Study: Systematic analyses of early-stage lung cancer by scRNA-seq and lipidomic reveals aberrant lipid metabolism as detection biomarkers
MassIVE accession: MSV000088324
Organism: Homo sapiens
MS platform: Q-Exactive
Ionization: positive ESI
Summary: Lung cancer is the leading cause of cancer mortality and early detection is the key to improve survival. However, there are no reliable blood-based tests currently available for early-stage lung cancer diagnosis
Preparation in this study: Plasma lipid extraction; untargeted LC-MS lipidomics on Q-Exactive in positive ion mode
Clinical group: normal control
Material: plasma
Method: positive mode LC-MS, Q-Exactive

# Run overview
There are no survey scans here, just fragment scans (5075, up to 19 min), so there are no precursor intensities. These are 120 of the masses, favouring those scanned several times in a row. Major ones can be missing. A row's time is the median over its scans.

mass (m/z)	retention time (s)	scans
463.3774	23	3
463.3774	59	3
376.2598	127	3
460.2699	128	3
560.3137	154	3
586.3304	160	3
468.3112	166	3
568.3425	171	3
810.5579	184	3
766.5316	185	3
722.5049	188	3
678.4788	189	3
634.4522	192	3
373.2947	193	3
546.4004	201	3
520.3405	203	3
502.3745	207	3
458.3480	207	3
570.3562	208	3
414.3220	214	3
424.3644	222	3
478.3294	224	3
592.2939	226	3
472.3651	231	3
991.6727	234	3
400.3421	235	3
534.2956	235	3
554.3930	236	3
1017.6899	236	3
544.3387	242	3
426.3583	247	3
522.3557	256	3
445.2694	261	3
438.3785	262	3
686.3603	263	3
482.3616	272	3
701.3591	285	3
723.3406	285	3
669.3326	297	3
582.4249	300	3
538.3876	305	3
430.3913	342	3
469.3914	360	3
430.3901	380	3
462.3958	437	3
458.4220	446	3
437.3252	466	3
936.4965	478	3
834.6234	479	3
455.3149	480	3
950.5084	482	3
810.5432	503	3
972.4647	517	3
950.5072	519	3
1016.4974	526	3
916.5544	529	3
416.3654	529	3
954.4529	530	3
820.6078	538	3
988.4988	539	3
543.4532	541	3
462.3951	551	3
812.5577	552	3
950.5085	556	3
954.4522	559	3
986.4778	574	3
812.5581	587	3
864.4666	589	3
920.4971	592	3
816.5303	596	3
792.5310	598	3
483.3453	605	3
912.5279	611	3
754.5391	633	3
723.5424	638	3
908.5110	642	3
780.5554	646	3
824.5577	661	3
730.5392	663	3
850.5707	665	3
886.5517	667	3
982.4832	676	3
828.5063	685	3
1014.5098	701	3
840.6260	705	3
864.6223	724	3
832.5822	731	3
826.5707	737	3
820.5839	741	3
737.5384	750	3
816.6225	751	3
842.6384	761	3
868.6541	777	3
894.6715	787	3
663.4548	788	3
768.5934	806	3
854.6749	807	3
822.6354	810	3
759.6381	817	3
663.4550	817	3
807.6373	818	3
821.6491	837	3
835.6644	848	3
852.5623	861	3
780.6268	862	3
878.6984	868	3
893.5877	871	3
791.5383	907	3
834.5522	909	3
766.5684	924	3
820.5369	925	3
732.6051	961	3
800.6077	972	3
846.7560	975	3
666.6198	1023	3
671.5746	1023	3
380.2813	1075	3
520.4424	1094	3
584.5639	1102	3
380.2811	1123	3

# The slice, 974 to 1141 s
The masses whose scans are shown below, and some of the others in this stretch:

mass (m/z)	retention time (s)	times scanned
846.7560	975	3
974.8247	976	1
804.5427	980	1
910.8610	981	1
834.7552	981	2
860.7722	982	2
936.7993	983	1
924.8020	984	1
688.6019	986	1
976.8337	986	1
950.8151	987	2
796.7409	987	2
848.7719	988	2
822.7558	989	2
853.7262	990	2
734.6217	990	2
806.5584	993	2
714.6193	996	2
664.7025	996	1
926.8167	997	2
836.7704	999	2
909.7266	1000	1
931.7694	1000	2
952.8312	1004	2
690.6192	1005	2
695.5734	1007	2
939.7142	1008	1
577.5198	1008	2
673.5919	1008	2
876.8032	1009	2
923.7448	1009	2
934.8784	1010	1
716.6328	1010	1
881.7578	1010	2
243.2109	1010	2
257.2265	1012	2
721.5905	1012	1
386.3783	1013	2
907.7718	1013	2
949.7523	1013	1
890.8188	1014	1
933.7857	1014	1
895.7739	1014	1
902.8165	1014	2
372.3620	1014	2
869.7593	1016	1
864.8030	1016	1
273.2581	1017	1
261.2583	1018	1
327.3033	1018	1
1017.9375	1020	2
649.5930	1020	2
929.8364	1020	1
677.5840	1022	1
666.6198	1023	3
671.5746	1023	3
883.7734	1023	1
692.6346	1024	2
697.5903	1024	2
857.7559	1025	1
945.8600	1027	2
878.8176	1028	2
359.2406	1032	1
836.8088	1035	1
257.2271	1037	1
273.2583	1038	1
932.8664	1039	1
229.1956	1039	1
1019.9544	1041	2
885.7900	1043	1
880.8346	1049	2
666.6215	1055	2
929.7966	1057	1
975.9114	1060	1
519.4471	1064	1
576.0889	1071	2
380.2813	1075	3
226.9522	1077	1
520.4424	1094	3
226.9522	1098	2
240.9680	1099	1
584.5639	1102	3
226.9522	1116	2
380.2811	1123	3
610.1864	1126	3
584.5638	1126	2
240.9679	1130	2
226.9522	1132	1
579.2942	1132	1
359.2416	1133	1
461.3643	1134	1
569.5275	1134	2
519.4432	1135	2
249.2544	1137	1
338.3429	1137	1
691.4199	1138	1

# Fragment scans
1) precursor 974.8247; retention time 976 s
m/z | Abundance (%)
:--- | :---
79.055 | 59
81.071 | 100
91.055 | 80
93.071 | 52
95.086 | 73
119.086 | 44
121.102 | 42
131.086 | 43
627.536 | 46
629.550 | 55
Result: The ion is C63H108NO6+. Estimated probability 0.97. Likely class: Glycerolipids. This scan alone may not settle the call.
Peaks: 79.055: C6H7+; 81.071: C6H9+; 91.055: C7H7+; 93.071: C7H9+; 95.086: C7H11+; 119.086: C9H11+; 121.102: C9H13+; 131.086: C10H11+; 627.536: C41H71O4+; 629.550: C41H73O4+

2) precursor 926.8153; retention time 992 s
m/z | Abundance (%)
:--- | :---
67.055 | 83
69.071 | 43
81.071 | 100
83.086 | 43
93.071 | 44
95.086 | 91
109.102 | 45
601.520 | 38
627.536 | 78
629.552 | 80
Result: Tentative composition C59H108NO6+. Estimated probability 0.83.
Peaks: 67.055: C5H7+; 69.071: C5H9+; 81.071: C6H9+; 83.086: C6H11+; 93.071: C7H9+; 95.086: C7H11+; 109.102: C8H13+; 601.520: C39H69O4+; 627.536: C41H71O4+; 629.552: C41H73O4+

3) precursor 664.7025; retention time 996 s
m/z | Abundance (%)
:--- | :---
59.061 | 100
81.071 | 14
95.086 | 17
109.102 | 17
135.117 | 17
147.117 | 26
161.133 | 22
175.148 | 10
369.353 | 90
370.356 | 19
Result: By mass alone: 109.102 C8H13+, 95.086 C7H11+, 81.071 C6H9+, 59.061 C2H7N2+. No confident formula. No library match.

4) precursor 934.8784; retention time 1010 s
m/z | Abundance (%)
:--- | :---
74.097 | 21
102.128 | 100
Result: Tentative composition C59H114NO6+. What was isolated is the M+2 isotope of that ion. Estimated probability 0.62.

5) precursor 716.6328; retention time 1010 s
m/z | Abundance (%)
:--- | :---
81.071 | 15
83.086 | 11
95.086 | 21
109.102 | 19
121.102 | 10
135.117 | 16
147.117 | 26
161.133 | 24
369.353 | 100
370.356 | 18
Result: [M+NH4]+ of CE 22:5, C49H78O2 (rule-based lipid annotation).
Peaks: 81.071: C6H9+; 83.086: C6H11+; 95.086: C7H11+; 109.102: C8H13+; 121.102: C9H13+; 135.117: C10H15+; 147.117: C11H15+; 161.133: C12H17+; 369.353: C27H45+

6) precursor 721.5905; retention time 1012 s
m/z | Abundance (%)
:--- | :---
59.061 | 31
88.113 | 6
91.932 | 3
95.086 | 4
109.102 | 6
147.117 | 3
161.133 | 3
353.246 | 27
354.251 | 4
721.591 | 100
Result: Comes out with scan 5, and together they fit one molecule, C49H78O2, as [M+NH4]+ there and [M+Na]+ here. So this ion is probably C49H78NaO2+.
Peaks: 95.086: C7H11+; 109.102: C8H13+; 147.117: C11H15+; 161.133: C12H17+; 353.246: C22H34NaO2+; 721.591: precursor

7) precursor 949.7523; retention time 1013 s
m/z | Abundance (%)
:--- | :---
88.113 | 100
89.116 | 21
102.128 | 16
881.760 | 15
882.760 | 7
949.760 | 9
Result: By mass alone: 102.128 C6H16N+, 88.113 C5H14N+. No confident formula. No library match.

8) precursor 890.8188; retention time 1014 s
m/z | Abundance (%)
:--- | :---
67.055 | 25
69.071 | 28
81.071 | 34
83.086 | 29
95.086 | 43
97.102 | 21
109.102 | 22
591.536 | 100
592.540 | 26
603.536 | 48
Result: triacylglycerol; TG 53:2; C56H104O6; [M+NH4]+.
Peaks: 67.055: C5H7+; 69.071: C5H9+; 81.071: C6H9+; 83.086: C6H11+; 95.086: C7H11+; 97.102: C7H13+; 109.102: C8H13+; 591.536: C38H71O4+; 603.536: C39H71O4+

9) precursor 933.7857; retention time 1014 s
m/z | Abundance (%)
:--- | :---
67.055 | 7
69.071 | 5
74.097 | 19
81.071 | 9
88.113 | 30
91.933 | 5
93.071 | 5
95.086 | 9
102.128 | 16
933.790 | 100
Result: Tentative composition C59H106NaO6+.

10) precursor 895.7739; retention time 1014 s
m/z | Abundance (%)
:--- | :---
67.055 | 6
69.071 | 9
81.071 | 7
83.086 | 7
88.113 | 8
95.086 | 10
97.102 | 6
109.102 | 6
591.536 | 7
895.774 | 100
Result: Elutes with scan 8, and together they fit one molecule, C56H104O6, as [M+NH4]+ there and [M+Na]+ here. So this ion is probably C56H104NaO6+.
Peaks: 67.055: C5H7+; 69.071: C5H9+; 81.071: C6H9+; 83.086: C6H11+; 95.086: C7H11+; 97.102: C7H13+; 109.102: C8H13+; 895.774: precursor

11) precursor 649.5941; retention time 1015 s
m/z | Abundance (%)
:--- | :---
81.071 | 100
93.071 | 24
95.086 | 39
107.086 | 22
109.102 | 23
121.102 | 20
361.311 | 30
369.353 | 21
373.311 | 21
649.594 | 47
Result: A weak lead: CE 18:2, C45H76O2, [M+H]+. Estimated probability 0.54.
Peaks: 81.071: C6H9+; 93.071: C7H9+; 95.086: C7H11+; 107.086: C8H11+; 109.102: C8H13+; 121.102: C9H13+; 361.311: C24H41O2+; 369.353: C27H45+; 373.311: C25H41O2+; 649.594: precursor

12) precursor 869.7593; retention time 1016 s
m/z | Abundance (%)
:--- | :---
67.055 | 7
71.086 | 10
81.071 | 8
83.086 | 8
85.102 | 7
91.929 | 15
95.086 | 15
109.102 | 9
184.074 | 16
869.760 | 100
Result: By mass alone: 109.102 C8H13+, 95.086 C7H11+, 85.102 C6H13+, 83.086 C6H11+, 81.071 C6H9+, 71.086 C5H11+, 67.055 C5H7+. No confident formula. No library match.

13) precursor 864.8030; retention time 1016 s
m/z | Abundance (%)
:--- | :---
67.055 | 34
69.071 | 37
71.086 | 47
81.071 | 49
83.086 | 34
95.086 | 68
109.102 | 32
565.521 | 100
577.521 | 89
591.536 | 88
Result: Level 3: TG 51:1 | C54H102O6 | [M+NH4]+.
Peaks: 67.055: C5H7+; 69.071: C5H9+; 71.086: C5H11+; 81.071: C6H9+; 83.086: C6H11+; 95.086: C7H11+; 109.102: C8H13+; 565.521: C36H69O4+; 577.521: C37H69O4+; 591.536: C38H71O4+

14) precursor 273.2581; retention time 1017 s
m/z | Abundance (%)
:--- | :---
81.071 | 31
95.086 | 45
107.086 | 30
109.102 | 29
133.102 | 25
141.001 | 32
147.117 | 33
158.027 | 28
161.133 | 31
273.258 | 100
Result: Tentative composition C20H33+. Estimated probability 0.74.
Peaks: 81.071: C6H9+; 95.086: C7H11+; 107.086: C8H11+; 109.102: C8H13+; 133.102: C10H13+; 147.117: C11H15+; 161.133: C12H17+; 273.258: precursor

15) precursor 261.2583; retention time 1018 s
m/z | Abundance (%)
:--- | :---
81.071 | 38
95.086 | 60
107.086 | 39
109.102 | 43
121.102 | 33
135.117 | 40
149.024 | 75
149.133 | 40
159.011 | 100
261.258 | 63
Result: Tentative composition C19H33+. Estimated probability 0.76.
Peaks: 81.071: C6H9+; 95.086: C7H11+; 107.086: C8H11+; 109.102: C8H13+; 121.102: C9H13+; 135.117: C10H15+; 149.133: C11H17+; 261.258: precursor

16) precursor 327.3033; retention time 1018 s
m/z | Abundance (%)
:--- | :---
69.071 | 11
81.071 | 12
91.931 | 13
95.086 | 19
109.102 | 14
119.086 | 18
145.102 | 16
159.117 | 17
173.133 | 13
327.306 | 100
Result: Tentative composition C19H39N2O2+. This spectrum alone may not be enough to confirm it. Estimated probability 0.55.
Peaks: 69.071: C5H9+; 81.071: C6H9+; 95.086: C7H11+; 109.102: C8H13+; 119.086: C9H11+; 145.102: C11H13+; 159.117: C12H15+; 173.133: C13H17+; 327.306: precursor

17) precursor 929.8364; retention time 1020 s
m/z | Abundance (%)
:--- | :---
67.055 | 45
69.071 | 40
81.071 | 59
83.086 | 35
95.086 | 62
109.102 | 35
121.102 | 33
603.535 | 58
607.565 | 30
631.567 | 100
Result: Tentative composition C59H110NO6+.

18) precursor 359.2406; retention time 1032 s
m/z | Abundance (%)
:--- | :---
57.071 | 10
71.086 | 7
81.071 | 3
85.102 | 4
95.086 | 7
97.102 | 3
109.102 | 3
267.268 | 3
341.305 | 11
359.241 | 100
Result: Likely formula C17H36O6 ([M+Na]+, ion C17H36NaO6+). Estimated probability 0.88. Likely class: Organooxygen compounds. Another ion of the same compound would help confirm this.
Peaks: 57.071: C4H9+; 71.086: C5H11+; 81.071: C6H9+; 85.102: C6H13+; 95.086: C7H11+; 97.102: C7H13+; 109.102: C8H13+; 359.241: precursor

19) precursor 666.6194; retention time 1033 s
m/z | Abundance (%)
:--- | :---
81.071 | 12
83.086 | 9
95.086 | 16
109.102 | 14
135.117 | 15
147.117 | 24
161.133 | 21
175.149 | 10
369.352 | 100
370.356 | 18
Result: This mass peaks at the same time as that of scan 11, and the two masses fit one molecule, C45H76O2, as [M+H]+ there and [M+NH4]+ here. [M+NH4]+ of CE 18:2, C45H76O2 (rule-based lipid annotation). Double-bond position and branching are not determined.
Peaks: 81.071: C6H9+; 83.086: C6H11+; 95.086: C7H11+; 109.102: C8H13+; 135.117: C10H15+; 147.117: C11H15+; 161.133: C12H17+; 175.149: C13H19+; 369.352: C27H45+

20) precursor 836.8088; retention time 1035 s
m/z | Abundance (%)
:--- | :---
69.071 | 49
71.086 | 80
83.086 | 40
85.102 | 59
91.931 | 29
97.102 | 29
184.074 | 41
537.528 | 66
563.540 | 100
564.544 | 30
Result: By mass alone: 97.102 C7H13+, 85.102 C6H13+, 83.086 C6H11+, 71.086 C5H11+, 69.071 C5H9+. No confident formula. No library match. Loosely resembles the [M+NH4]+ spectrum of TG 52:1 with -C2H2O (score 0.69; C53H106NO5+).

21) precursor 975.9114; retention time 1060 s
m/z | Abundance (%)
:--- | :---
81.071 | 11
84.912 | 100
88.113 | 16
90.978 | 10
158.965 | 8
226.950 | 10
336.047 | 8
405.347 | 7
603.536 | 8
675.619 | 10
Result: Tentative composition C61H119N2O6+. Another ion of the same compound would help confirm this. Some main peaks are unassigned, so the spectrum may be mixed.

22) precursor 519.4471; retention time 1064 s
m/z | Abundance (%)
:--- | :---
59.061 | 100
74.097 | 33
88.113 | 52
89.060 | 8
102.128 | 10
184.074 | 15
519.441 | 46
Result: By mass alone: 102.128 C6H16N+, 89.060 C4H9O2+, 88.113 C5H14N+, 74.097 C4H12N+, 59.061 C2H7N2+. No confident formula. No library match.

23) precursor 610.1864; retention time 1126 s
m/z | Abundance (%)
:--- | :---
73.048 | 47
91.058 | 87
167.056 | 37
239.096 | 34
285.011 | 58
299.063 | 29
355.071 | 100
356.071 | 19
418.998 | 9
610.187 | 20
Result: Reads as siloxane background ion. Estimated probability 0.95.

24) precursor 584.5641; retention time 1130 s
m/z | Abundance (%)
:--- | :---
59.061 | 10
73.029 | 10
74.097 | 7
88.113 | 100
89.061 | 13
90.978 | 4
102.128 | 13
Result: By mass alone: 102.128 C6H16N+, 89.061 C4H9O2+, 88.113 C5H14N+, 74.097 C4H12N+, 73.029 C3H5O2+. Tentative formulas, best first: C36H74NO4+, score 0.54. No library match.

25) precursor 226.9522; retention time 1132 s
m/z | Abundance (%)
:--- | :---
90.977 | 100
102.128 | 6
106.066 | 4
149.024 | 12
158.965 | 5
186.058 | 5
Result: Reads as salt cluster ion. Estimated probability 0.97.

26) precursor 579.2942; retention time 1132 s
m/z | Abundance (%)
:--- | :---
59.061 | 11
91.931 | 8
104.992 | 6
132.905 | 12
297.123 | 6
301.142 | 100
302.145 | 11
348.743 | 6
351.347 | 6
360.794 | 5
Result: Tentative composition C32H44NaO8+. This scan alone may not settle the call. Estimated probability 0.78.
Peaks: 301.142: C16H22NaO4+

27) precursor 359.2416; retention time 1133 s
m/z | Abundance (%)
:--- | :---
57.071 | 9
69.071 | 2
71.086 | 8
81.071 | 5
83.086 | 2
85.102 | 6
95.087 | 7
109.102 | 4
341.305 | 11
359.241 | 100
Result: Likely formula C17H36O6 ([M+Na]+, ion C17H36NaO6+). Estimated probability 0.88. Likely class: Organooxygen compounds. Another ion of the same compound would help confirm this.
Peaks: 57.071: C4H9+; 69.071: C5H9+; 71.086: C5H11+; 81.071: C6H9+; 83.086: C6H11+; 85.102: C6H13+; 95.087: C7H11+; 109.102: C8H13+; 359.241: precursor

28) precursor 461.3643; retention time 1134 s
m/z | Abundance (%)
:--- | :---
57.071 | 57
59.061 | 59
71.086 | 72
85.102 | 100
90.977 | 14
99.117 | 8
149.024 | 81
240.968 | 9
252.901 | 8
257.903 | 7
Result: Tentatively CC(C)CCCCCCCCOC(=O)c1ccccc1C(=O)OCCCCCCCC(C)C or a related isomer (C29H48O4, [M+H]+). Estimated probability 0.51. Likely class: Benzene and substituted derivatives.
Peaks: 57.071: C4H9+; 71.086: C5H11+; 85.102: C6H13+; 99.117: C7H15+; 149.024: C8H5O3+
Candidates for C29H48O4 [M+H]+, with the chance of each: 0.08 CC(C)CCCCCCCCOC(=O)c1ccccc1C(=O)OCCCCCCCC(C)C; 0.08 1-O-decyl 2-O-undecyl benzene-1,2-dicarboxylate, CCCCCCCCCCCOC(=O)c1ccccc1C(=O)OCCCCCCCCCC; 0.05 CC(C)CCCCCCCCCCOC(=O)c1ccccc1C(=O)OCCCCCC(C)C; 0.04 1-O-decyl 2-O-(9-methyldecyl) benzene-1,2-dicarboxylate, CCCCCCCCCCOC(=O)c1ccccc1C(=O)OCCCCCCCCC(C)C; 0.03 2-O-(8-methylnonyl) 1-O-undecyl benzene-1,2-dicarboxylate, CCCCCCCCCCCOC(=O)c1ccccc1C(=O)OCCCCCCCC(C)C; 0.72 other

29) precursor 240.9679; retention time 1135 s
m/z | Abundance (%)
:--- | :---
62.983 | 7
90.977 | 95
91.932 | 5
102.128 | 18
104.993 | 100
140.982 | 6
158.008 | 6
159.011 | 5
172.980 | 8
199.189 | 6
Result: Likely salt cluster ion: C4H5O6Na4+. Estimated probability 0.97.

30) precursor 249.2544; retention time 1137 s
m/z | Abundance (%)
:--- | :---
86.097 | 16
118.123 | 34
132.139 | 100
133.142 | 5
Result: By mass alone: 132.139 C7H18NO+, 118.123 C6H16NO+. No confident formula. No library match.

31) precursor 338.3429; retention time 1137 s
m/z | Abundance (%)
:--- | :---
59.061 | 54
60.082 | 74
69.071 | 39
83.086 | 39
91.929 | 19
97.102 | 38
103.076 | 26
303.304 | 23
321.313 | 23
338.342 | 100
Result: Likely formula C22H43NO ([M+H]+, ion C22H44NO+). Estimated probability 0.79.
Peaks: 60.082: C3H10N+; 69.071: C5H9+; 83.086: C6H11+; 97.102: C7H13+; 303.304: C22H39+ (H2O + NH3 lost); 338.342: precursor

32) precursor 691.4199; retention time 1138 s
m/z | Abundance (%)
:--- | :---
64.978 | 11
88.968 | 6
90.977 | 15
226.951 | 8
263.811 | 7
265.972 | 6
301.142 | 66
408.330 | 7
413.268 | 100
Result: Likely formula C40H60O8 ([M+Na]+, ion C40H60NaO8+). This scan alone may not settle the call. Estimated probability 0.75.
Peaks: 301.142: C16H22NaO4+
Candidates for C40H60O8 [M+Na]+, with the chance of each: 0.13 CCC(C)C(=O)c1c(O)c(CC=C(C)C)c(O)c(C(CCCCC(C)C)c2c(O)c(CC=C(C)C)c(O)c(C(O)C(C)CC)c2O)c1O (in silico); 0.87 other

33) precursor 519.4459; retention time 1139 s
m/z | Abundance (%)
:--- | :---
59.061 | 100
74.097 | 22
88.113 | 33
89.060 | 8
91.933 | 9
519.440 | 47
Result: By mass alone: 89.060 C4H9O2+, 88.113 C5H14N+, 74.097 C4H12N+, 59.061 C2H7N2+. No confident formula. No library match.

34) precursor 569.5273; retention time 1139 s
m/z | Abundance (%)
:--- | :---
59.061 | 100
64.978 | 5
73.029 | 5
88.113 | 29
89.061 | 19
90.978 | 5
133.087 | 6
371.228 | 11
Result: Tentative composition C34H69N2O4+. Another ion of the same compound would help confirm this. Estimated probability 0.76.
Peaks: 59.061: C2H7N2+; 73.029: C3H5O2+; 88.113: C5H14N+

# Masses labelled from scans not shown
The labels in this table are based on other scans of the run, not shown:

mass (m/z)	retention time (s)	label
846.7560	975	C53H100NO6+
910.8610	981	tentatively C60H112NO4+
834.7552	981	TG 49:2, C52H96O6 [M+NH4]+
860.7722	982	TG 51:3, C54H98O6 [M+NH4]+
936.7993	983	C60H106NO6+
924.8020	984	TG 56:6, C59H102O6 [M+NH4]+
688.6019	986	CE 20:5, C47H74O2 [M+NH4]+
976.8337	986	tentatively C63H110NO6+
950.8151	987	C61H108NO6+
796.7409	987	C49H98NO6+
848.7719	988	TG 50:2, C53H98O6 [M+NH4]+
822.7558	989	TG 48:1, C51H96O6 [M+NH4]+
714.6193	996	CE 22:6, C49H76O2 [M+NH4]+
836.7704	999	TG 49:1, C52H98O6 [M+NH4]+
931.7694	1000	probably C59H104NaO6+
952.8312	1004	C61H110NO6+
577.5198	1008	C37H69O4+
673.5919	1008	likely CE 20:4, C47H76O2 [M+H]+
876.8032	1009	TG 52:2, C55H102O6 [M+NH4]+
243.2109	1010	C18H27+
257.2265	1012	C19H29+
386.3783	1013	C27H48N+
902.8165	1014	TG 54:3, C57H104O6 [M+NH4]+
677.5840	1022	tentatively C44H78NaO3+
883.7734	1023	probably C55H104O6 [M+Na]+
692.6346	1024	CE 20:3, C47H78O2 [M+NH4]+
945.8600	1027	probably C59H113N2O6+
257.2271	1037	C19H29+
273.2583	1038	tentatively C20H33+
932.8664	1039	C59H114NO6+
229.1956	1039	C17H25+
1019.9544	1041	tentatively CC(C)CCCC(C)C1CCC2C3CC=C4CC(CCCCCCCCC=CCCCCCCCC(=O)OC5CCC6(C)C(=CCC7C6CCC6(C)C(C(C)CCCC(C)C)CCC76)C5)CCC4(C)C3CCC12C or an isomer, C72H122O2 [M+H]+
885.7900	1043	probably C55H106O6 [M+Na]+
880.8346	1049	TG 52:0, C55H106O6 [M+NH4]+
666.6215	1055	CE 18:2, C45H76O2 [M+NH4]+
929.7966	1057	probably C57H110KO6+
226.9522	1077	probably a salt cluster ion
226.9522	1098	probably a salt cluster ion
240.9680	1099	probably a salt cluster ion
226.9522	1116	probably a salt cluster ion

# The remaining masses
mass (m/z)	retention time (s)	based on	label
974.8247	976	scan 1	probably C63H108NO6+
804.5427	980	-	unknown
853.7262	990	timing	probably [M+Na]+ of the molecule that gives 848.7719 (TG 50:2)
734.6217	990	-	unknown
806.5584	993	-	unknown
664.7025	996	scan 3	unknown
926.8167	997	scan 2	tentatively C59H108NO6+
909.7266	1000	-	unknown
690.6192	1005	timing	probably [M+NH4]+ of the molecule that gives 673.5919 (likely CE 20:4)
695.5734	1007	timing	probably [M+Na]+ of the molecule that gives 673.5919 (likely CE 20:4)
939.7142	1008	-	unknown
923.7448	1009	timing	probably [M+K]+ of the molecule that gives 902.8165 (TG 54:3)
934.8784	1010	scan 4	perhaps an isotope peak of C59H114NO6+
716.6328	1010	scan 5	CE 22:5, C49H78O2 [M+NH4]+
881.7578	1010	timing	probably [M+Na]+ of the molecule that gives 876.8032 (TG 52:2)
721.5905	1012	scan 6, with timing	probably [M+Na]+ of the molecule that gives 716.6328 (CE 22:5)
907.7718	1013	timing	probably [M+Na]+ of the molecule that gives 902.8165 (TG 54:3)
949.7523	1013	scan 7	unknown
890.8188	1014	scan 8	TG 53:2, C56H104O6 [M+NH4]+
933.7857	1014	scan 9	tentatively C59H106NaO6+
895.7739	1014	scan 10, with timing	probably [M+Na]+ of the molecule that gives 890.8188 (TG 53:2)
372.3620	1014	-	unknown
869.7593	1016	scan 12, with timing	probably [M+Na]+ of the molecule that gives 864.8030 (TG 51:1)
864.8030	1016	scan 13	TG 51:1, C54H102O6 [M+NH4]+
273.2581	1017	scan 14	tentatively C20H33+
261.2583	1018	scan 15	tentatively C19H33+
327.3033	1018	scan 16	tentatively C19H39N2O2+
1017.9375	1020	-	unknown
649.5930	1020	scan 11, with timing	probably [M+H]+ of the molecule that gives 666.6198 (CE 18:2)
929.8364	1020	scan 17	perhaps an isotope peak of C59H110NO6+
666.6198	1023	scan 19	CE 18:2, C45H76O2 [M+NH4]+
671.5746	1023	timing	probably [M+Na]+ of the molecule that gives 666.6198 (CE 18:2)
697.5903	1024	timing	probably [M+Na]+ of the molecule that gives 692.6346 (CE 20:3)
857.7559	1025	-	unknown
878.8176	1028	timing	probably [M+NH4]+ of the molecule that gives 883.7734 (C55H104O6)
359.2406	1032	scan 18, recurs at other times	probably C17H36O6 [M+Na]+ (perhaps background, or a peak's tail)
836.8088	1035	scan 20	unknown
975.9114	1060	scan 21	tentatively C61H119N2O6+ (the spectrum may be mixed)
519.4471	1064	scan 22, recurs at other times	unknown (perhaps background, or a peak's tail)
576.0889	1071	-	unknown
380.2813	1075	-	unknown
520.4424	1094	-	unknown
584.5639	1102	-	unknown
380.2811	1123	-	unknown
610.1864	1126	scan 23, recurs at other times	probably a siloxane background ion (perhaps background, or a peak's tail)
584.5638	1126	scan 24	unknown
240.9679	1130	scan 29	probably a salt cluster ion
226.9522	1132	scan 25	probably a salt cluster ion
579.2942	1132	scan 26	tentatively C32H44NaO8+
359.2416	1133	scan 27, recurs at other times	probably C17H36O6 [M+Na]+ (perhaps background, or a peak's tail)
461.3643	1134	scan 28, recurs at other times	tentatively CC(C)CCCCCCCCOC(=O)c1ccccc1C(=O)OCCCCCCCC(C)C or an isomer, C29H48O4 [M+H]+, usually a lab contaminant (perhaps background, or a peak's tail)
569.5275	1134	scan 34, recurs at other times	tentatively C34H69N2O4+ (perhaps background, or a peak's tail)
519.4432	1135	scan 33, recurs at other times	unknown (perhaps background, or a peak's tail)
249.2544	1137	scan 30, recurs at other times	unknown (perhaps background, or a peak's tail)
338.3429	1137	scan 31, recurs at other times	probably C22H43NO [M+H]+ (perhaps background, or a peak's tail)
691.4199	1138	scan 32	probably C40H60O8 [M+Na]+

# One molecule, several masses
- At 988 s, 2 masses probably come from one molecule, TG 50:2 (C53H98O6): 848.7719 [M+NH4]+ and 853.7262 [M+Na]+.
- At 1008 s, 3 masses probably come from one molecule, likely CE 20:4 (C47H76O2): 673.5919 [M+H]+, 695.5734 [M+Na]+ and 690.6192 [M+NH4]+.
- At 1009 s, 2 masses probably come from one molecule, TG 52:2 (C55H102O6): 876.8032 [M+NH4]+ and 881.7578 [M+Na]+.
- At 1010 s, 2 masses probably come from one molecule, CE 22:5 (C49H78O2): 716.6328 [M+NH4]+ and 721.5905 [M+Na]+.
- At 1014 s, 2 masses probably come from one molecule, TG 53:2 (C56H104O6): 890.8188 [M+NH4]+ and 895.7739 [M+Na]+.
- At 1014 s, 3 masses probably come from one molecule, TG 54:3 (C57H104O6): 902.8165 [M+NH4]+, 907.7718 [M+Na]+ and 923.7448 [M+K]+.
- At 1016 s, 2 masses probably come from one molecule, TG 51:1 (C54H102O6): 864.8030 [M+NH4]+ and 869.7593 [M+Na]+.
- At 1023 s, 3 masses probably come from one molecule, CE 18:2 (C45H76O2): 666.6198 [M+NH4]+, 649.5930 [M+H]+ and 671.5746 [M+Na]+.
- At 1023 s, 2 masses probably come from one molecule, C55H104O6: 883.7734 [M+Na]+ and 878.8176 [M+NH4]+.
- At 1024 s, 2 masses probably come from one molecule, CE 20:3 (C47H78O2): 692.6346 [M+NH4]+ and 697.5903 [M+Na]+.